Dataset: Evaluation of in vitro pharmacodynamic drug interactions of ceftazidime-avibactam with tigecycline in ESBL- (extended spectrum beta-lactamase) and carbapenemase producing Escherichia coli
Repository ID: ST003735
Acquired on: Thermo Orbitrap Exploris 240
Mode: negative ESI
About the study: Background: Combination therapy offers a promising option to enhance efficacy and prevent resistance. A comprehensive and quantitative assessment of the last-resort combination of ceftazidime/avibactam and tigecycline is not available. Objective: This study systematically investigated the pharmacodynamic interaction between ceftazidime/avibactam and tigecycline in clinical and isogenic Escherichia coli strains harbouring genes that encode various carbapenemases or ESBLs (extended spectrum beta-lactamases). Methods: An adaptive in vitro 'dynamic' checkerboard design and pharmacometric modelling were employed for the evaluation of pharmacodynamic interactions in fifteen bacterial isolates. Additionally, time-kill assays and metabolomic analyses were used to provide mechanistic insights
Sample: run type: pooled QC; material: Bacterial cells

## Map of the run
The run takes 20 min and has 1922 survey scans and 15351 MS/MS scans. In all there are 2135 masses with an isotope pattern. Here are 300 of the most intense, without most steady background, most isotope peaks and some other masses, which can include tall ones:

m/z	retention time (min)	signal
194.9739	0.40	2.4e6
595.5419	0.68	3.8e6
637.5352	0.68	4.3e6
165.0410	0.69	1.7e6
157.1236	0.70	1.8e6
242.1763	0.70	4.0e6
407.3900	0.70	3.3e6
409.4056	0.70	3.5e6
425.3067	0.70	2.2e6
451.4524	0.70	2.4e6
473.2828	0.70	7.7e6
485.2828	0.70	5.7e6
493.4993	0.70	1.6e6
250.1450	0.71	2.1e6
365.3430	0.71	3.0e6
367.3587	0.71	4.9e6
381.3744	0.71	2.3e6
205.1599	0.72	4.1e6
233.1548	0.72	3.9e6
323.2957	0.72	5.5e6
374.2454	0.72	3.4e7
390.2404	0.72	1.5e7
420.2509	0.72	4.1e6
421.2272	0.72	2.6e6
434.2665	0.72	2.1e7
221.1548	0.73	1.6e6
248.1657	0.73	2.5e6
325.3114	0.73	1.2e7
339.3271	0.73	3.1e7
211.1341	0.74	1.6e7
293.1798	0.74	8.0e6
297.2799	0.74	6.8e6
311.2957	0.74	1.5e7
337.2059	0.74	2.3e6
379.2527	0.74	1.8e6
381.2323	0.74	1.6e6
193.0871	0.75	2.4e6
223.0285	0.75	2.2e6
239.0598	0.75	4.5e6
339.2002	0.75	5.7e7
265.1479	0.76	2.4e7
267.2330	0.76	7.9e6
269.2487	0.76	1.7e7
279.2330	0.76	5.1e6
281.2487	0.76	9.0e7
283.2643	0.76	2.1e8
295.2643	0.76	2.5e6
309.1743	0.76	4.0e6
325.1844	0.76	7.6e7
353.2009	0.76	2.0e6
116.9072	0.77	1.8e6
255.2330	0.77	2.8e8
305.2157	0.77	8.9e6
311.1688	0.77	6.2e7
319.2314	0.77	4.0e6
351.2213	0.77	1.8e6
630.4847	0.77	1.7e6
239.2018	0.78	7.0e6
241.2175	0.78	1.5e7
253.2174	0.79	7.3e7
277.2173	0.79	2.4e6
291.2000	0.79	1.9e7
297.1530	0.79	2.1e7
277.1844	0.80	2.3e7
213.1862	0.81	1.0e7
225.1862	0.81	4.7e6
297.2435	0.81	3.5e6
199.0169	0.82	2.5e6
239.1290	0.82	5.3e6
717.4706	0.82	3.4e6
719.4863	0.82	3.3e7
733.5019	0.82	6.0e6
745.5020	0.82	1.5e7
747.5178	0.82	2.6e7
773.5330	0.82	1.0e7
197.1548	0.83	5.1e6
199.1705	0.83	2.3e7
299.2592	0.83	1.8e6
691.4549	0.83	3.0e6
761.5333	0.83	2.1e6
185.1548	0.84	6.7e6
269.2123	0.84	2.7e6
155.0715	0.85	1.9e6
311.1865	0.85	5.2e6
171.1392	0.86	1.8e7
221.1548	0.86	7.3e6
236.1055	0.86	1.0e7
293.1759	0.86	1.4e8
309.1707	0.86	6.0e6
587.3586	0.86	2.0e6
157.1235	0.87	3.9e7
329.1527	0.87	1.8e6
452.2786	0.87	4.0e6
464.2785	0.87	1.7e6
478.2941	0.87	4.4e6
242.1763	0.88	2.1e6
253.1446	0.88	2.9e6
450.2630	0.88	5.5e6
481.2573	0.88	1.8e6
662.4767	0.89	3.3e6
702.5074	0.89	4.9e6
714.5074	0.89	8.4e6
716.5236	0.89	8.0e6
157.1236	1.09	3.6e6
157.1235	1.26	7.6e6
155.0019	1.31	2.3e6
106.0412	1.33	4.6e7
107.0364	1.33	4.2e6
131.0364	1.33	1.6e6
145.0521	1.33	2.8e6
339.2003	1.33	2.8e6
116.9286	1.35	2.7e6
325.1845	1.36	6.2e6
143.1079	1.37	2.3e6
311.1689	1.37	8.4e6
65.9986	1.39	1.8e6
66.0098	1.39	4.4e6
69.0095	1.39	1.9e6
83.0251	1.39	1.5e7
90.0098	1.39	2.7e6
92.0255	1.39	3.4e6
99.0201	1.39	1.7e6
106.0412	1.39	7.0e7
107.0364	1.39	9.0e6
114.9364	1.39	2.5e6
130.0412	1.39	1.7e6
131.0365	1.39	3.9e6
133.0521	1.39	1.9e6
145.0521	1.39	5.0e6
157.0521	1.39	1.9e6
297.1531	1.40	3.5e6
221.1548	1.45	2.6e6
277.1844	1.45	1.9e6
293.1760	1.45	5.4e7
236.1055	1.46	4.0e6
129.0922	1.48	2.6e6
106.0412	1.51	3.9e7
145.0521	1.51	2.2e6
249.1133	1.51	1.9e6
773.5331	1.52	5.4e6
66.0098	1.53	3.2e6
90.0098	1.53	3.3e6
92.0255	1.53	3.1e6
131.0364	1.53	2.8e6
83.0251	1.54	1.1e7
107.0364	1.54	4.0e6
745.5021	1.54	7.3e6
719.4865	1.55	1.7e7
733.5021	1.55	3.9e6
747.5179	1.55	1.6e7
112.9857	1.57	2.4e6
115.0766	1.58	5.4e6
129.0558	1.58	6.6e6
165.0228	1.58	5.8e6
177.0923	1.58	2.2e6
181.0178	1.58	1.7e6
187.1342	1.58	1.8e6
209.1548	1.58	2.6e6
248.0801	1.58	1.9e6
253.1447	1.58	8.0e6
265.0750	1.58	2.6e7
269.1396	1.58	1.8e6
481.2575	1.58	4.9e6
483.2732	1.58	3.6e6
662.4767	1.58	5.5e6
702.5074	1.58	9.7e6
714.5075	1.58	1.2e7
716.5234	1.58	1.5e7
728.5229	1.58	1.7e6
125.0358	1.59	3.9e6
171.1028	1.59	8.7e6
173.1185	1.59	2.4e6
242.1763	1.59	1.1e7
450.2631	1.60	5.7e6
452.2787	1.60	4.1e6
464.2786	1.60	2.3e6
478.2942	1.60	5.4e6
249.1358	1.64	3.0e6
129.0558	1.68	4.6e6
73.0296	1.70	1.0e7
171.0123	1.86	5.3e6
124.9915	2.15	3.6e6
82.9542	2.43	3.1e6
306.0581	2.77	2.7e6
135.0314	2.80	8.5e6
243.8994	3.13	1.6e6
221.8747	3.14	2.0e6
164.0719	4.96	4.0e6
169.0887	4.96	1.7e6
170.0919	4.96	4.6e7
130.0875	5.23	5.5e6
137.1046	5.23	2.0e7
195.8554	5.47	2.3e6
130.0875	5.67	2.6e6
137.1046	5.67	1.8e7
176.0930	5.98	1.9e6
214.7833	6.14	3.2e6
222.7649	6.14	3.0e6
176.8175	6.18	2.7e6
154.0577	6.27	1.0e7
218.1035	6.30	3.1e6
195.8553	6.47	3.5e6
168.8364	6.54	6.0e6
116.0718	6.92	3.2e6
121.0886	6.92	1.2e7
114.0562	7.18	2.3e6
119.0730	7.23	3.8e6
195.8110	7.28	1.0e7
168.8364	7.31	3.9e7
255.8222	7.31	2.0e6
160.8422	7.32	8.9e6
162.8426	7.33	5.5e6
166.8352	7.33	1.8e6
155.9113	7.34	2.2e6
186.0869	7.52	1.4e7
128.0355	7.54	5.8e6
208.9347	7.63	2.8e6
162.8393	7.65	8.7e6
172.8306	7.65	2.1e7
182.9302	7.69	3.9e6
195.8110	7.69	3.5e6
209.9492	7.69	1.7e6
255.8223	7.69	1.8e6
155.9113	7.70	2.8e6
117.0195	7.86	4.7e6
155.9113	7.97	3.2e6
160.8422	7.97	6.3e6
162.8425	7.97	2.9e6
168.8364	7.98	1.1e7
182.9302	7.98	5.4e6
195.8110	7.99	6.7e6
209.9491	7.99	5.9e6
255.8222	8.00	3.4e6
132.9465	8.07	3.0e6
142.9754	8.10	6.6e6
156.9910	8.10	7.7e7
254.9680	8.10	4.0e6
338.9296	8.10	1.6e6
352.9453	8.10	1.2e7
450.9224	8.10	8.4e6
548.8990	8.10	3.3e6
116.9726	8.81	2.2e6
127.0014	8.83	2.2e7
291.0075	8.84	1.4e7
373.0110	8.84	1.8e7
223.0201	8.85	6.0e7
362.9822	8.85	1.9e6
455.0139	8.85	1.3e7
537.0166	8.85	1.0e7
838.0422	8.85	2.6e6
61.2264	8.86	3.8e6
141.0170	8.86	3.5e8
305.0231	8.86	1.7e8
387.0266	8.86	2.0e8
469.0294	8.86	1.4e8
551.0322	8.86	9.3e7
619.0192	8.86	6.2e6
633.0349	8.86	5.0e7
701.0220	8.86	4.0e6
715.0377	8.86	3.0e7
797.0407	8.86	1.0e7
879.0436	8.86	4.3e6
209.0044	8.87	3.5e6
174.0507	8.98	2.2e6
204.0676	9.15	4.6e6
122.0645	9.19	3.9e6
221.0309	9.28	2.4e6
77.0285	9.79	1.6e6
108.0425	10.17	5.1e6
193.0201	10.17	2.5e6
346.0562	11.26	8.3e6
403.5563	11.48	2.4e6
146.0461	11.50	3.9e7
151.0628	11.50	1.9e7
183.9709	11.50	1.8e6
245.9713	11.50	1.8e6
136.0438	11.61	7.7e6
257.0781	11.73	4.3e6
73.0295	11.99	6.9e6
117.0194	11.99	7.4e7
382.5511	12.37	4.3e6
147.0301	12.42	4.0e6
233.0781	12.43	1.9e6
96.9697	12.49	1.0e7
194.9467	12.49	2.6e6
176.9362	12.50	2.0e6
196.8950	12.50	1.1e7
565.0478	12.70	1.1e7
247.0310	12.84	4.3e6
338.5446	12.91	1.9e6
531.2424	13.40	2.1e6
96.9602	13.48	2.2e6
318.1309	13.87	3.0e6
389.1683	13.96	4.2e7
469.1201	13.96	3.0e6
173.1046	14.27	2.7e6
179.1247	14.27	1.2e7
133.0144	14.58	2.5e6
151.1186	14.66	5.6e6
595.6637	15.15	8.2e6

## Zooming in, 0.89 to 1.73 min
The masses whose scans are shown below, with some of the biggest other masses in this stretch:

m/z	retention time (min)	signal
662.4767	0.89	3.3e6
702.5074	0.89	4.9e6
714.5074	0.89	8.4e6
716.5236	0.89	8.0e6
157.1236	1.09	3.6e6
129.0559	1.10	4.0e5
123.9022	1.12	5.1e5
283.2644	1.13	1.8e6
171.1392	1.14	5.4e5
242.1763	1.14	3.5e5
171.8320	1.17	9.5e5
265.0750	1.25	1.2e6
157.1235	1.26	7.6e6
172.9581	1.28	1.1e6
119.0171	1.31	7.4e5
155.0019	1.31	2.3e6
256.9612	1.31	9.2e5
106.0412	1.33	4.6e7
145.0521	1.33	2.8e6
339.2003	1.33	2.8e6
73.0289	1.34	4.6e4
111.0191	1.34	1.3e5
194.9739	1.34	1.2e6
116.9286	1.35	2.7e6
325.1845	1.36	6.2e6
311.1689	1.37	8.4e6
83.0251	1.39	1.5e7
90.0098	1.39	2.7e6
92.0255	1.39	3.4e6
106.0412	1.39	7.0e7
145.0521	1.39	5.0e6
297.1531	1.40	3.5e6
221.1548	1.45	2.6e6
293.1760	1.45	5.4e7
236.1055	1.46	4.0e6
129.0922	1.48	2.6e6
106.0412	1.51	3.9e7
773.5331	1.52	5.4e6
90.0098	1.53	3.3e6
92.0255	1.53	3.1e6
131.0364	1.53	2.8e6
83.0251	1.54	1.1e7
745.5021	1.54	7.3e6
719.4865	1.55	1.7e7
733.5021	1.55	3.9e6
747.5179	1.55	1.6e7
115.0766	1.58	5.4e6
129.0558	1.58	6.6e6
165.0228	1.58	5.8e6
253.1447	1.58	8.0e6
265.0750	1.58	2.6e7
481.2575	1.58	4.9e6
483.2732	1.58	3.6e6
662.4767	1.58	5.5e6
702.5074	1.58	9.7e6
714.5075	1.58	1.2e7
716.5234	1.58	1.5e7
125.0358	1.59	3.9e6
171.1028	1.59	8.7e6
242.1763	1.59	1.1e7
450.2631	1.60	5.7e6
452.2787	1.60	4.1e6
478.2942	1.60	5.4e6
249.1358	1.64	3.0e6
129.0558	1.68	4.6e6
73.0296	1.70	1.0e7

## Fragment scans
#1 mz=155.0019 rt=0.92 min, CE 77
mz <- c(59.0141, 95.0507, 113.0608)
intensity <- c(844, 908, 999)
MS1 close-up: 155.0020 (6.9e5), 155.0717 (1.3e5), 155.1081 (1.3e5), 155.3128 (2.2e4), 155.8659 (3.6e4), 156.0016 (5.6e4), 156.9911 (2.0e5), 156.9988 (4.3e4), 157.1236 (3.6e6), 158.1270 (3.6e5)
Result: Ion formula probably C3H7O5S-. This scan alone may not settle the call.

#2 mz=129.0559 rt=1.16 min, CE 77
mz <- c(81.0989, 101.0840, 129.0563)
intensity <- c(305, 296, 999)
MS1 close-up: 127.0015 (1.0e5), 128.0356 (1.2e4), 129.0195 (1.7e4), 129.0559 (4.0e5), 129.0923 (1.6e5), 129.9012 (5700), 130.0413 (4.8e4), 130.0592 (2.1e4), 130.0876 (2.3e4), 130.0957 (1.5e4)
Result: Ion formula C6H9O3-; adduct and structure open. This scan alone may not settle the call.

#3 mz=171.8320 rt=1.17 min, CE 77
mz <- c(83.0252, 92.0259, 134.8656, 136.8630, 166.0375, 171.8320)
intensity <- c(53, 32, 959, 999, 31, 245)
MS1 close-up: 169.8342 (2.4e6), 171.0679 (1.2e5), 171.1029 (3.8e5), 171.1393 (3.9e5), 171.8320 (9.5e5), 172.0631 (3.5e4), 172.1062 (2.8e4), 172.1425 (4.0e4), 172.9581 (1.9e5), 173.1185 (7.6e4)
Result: Likely inorganic or metal-containing ion. This scan alone may not settle the call.

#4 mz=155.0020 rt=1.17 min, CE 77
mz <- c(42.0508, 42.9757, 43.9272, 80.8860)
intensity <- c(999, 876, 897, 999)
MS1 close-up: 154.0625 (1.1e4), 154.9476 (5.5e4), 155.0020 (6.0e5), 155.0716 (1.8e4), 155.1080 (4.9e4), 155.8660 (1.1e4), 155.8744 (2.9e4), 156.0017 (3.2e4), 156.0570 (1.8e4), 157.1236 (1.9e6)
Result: Likely inorganic or metal-containing ion.

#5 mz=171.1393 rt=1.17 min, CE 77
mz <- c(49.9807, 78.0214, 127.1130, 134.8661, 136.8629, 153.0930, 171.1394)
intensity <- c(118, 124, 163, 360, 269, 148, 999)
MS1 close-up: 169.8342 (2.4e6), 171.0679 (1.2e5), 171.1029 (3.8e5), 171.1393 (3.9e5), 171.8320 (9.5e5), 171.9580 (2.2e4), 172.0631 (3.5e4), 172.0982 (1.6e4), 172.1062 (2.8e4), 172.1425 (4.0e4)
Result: Likely formula C10H20O2 ([M-H]-, ion C10H19O2-). The spectrum may be mixed.

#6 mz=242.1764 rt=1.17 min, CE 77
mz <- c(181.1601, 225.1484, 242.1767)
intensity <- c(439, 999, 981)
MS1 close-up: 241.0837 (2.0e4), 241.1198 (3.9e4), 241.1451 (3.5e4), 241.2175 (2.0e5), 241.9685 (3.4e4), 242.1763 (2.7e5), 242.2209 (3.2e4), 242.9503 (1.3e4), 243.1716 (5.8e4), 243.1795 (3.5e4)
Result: Ion formula C13H24NO3-; adduct and structure open. This scan alone may not settle the call.

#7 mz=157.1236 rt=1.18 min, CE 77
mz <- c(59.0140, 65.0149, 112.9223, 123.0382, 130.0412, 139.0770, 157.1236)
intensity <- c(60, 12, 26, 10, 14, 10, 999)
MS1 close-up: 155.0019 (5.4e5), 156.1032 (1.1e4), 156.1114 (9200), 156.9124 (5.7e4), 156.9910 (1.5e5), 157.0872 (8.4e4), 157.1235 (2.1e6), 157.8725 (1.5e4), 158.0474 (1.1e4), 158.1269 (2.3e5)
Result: Likely formula C9H18O2 ([M-H]-, ion C9H17O2-).

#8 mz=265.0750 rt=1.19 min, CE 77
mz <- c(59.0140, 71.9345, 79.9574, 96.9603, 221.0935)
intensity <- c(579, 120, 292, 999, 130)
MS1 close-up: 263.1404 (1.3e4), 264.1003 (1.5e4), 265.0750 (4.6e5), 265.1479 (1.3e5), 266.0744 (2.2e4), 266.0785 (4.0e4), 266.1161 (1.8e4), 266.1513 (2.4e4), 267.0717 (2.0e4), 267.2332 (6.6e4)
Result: Ion formula probably C10H17O6S-.
Assigned peaks:
- 59.0140 C2H3O2-
- 96.9603 HO4S- (C10H16O2 lost)

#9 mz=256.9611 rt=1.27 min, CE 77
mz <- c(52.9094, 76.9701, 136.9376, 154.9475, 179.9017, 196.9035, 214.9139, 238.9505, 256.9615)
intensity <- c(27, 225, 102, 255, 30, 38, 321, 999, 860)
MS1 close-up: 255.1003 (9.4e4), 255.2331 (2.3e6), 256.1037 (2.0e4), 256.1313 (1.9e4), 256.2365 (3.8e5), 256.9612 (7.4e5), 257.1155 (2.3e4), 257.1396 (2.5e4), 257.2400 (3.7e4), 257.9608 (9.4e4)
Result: Likely inorganic or metal-containing ion.

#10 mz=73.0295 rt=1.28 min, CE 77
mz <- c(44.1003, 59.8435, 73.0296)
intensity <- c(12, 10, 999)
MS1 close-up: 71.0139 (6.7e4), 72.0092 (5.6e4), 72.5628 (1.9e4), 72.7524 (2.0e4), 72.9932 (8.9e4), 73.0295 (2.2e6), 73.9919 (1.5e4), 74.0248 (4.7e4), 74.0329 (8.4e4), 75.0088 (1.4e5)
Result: Ion formula C3H5O2-; adduct and structure open. This scan alone may not settle the call.

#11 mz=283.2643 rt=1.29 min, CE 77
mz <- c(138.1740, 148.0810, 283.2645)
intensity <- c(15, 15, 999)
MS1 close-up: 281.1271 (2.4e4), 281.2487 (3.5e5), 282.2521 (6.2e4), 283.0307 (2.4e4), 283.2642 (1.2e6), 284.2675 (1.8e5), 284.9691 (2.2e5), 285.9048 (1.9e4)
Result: Ion formula probably C18H35O2-. This scan alone may not settle the call.

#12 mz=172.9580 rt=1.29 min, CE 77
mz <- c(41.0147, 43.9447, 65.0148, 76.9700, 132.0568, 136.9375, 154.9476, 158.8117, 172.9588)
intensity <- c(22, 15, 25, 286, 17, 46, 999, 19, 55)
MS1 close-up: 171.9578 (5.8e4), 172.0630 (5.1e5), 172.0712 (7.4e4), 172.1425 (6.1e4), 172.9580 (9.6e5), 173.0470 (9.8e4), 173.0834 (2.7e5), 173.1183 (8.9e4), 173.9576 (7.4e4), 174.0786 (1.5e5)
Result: Ion formula probably C2H5O5S2-. This scan alone may not settle the call.
Assigned peaks:
- 76.9700 CHO2S- (CH4O3S lost)
- 136.9375 C2HO3S2- (2 H2O lost)
- 154.9476 C2H3O4S2- (H2O lost)
- 172.9588 precursor

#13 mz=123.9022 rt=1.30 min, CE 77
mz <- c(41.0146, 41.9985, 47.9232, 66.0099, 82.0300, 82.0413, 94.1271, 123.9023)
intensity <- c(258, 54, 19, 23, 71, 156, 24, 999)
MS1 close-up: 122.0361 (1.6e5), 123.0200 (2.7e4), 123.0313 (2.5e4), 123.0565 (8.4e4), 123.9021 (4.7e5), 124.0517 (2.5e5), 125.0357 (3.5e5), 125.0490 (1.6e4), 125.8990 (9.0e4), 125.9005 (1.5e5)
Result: Unknown.

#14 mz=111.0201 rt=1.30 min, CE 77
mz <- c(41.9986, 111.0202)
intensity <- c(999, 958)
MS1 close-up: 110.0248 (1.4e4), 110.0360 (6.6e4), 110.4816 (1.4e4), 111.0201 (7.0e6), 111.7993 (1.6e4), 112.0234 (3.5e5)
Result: Ion formula C4H3N2O2-; adduct and structure open. This scan alone may not settle the call.
Assigned peaks:
- 41.9986 CNO- (C3H3NO lost)
- 111.0202 precursor

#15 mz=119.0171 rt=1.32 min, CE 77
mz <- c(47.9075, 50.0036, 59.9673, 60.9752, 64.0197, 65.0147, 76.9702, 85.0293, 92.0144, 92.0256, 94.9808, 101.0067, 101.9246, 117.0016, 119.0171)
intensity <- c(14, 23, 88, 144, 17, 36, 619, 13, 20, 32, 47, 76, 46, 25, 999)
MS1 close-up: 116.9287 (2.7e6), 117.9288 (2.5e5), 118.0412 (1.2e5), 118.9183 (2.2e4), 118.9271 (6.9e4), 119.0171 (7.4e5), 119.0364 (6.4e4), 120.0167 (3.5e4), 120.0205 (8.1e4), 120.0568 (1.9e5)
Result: Likely inorganic or metal-containing ion.

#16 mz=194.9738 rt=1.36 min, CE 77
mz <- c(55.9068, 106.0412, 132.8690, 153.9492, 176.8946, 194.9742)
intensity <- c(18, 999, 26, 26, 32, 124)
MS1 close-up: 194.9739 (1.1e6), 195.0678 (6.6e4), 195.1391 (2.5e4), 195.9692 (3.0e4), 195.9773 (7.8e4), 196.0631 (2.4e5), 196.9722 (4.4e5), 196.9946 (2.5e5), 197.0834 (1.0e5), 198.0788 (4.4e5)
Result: Likely inorganic or metal-containing ion. This scan alone may not settle the call.

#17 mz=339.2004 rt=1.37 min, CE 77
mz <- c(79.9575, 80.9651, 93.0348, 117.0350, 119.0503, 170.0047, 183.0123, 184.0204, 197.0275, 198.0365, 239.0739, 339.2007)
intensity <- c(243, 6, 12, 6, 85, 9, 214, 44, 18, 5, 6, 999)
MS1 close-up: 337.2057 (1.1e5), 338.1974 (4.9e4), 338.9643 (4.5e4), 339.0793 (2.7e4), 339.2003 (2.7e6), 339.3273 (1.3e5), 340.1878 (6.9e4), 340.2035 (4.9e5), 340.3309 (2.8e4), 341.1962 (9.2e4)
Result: Probably not a sample metabolite as such: calcium adduct ion, CaC13H35N2O3S-.

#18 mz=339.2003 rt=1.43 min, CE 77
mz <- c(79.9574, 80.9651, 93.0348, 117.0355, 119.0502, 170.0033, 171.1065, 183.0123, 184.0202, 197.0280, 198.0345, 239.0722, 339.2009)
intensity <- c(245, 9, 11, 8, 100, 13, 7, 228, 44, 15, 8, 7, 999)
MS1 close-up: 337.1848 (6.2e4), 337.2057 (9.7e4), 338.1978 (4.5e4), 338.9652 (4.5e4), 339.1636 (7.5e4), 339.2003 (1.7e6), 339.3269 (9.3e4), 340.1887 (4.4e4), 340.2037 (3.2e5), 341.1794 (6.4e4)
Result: Probably not a sample metabolite as such: calcium adduct ion, CaC13H35N2O3S-.

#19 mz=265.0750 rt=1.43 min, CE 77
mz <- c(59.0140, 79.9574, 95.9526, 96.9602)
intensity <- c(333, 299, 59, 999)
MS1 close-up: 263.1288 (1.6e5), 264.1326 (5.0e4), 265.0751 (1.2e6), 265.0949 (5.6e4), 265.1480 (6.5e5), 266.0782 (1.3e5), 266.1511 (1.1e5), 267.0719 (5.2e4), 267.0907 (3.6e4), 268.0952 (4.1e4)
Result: Ion formula probably C10H17O6S-.
Assigned peaks:
- 59.0140 C2H3O2-
- 96.9602 HO4S- (C10H16O2 lost)

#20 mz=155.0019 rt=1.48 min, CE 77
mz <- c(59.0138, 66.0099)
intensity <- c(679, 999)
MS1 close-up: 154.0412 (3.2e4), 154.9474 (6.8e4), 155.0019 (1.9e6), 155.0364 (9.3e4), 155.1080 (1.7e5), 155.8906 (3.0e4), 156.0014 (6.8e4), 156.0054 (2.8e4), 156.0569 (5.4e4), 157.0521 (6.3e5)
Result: Ion formula probably C3H7O5S-. This scan alone may not settle the call.

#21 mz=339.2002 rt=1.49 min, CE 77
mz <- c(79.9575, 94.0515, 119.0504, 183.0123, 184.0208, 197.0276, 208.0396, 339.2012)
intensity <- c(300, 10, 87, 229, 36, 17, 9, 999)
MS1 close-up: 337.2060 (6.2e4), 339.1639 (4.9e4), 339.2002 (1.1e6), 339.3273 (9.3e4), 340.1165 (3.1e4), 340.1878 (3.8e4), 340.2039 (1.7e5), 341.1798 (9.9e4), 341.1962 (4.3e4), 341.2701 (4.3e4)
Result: Probably not a sample metabolite as such: calcium adduct ion, CaC13H35N2O3S-.

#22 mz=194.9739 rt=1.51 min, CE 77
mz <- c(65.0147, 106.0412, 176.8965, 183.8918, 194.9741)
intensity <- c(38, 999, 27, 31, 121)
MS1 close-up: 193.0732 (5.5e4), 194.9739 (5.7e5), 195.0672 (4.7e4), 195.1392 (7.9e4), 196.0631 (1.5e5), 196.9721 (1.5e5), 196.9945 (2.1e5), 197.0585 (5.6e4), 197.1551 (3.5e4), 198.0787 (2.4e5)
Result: Likely inorganic or metal-containing ion. This scan alone may not settle the call.

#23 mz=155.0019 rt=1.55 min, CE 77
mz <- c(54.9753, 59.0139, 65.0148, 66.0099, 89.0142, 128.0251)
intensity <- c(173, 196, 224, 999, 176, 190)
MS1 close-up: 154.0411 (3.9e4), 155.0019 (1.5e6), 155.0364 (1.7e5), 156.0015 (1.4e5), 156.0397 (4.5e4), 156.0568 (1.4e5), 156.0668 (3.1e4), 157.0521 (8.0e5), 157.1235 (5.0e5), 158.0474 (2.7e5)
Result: Ion formula probably C3H7O5S-. This scan alone may not settle the call.

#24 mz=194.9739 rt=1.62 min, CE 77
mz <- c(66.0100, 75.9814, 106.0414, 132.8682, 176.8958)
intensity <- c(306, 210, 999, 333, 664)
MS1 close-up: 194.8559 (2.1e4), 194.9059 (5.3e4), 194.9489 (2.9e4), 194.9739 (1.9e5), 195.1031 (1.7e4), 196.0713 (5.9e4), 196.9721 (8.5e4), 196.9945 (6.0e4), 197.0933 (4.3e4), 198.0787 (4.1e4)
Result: Likely inorganic or metal-containing ion. This scan alone may not settle the call.

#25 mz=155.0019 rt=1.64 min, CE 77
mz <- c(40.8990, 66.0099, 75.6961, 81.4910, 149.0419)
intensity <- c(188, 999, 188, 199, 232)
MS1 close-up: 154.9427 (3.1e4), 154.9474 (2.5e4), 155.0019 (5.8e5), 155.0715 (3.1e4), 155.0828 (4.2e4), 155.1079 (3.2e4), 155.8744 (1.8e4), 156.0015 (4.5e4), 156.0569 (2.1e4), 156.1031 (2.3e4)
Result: Ion formula probably C3H7O5S-. This scan alone may not settle the call. Some main peaks are unassigned, so the spectrum may be mixed.

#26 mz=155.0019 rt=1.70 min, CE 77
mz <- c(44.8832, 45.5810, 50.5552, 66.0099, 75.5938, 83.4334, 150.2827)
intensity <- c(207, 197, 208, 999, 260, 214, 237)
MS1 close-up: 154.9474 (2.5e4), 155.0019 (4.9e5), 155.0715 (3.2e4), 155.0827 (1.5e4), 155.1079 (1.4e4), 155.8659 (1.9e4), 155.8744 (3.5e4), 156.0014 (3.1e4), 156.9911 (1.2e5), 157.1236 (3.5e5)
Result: Ion formula probably C3H7O5S-. This scan alone may not settle the call. Some main peaks are unassigned, so the spectrum may be mixed.

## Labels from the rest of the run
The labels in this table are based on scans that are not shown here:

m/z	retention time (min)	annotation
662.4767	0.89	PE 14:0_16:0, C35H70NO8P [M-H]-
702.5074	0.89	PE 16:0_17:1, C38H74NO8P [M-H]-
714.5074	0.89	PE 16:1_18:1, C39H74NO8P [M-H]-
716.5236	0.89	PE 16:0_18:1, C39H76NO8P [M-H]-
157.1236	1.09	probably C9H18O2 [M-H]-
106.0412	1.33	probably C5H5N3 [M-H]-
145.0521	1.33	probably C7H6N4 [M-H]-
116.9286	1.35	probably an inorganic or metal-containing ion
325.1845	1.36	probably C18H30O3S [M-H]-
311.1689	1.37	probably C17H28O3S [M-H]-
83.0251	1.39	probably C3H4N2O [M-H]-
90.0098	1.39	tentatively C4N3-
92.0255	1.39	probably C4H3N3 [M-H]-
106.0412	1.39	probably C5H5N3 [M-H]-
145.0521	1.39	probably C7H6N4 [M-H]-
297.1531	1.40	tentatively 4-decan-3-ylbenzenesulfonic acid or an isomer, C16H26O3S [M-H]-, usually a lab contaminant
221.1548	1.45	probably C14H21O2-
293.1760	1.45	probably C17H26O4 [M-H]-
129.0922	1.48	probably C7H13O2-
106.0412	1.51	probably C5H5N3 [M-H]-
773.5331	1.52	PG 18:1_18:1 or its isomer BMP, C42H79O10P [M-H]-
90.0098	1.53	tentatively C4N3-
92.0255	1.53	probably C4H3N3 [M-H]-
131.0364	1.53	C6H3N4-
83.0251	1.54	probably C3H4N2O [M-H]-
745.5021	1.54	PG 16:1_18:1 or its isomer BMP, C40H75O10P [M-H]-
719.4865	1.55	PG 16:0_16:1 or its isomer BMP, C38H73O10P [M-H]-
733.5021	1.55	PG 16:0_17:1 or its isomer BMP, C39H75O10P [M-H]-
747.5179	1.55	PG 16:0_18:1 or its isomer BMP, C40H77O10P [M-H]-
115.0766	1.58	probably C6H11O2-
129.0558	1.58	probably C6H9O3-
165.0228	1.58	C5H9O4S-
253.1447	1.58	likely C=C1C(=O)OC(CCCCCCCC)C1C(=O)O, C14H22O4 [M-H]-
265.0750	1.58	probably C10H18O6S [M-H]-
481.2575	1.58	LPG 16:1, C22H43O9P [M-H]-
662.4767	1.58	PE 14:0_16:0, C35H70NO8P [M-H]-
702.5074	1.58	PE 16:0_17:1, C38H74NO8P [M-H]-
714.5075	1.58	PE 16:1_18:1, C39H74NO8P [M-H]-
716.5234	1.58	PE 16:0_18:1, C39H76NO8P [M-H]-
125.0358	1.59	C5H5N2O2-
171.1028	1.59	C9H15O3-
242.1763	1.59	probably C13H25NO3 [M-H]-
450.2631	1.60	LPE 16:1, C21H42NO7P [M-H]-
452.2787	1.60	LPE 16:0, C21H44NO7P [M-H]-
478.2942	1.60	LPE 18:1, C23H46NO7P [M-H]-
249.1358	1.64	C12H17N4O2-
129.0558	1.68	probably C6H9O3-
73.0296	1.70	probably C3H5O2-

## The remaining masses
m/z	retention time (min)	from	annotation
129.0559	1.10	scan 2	probably C6H9O3-
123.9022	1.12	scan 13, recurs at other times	unassigned (perhaps background, or a peak's tail)
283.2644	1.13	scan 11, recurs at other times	tentatively C18H35O2- (perhaps background, or a peak's tail)
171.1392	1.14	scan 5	probably C10H20O2 [M-H]- (the spectrum may be mixed)
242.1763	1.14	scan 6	probably C13H24NO3-
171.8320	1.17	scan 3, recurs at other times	probably an inorganic or metal-containing ion (perhaps background, or a peak's tail)
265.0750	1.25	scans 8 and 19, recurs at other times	tentatively C10H17O6S- (perhaps background, or a peak's tail)
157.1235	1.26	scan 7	probably C9H18O2 [M-H]-
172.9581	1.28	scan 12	tentatively C2H5O5S2-
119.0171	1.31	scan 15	probably an inorganic or metal-containing ion
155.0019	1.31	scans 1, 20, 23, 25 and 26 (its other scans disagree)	tentatively C3H7O5S-
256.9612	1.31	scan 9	probably an inorganic or metal-containing ion
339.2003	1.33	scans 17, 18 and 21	probably a calcium adduct ion
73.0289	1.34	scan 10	probably C3H5O2-
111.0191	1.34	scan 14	probably C4H3N2O2-
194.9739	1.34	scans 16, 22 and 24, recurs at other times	probably an inorganic or metal-containing ion (perhaps background, or a peak's tail)
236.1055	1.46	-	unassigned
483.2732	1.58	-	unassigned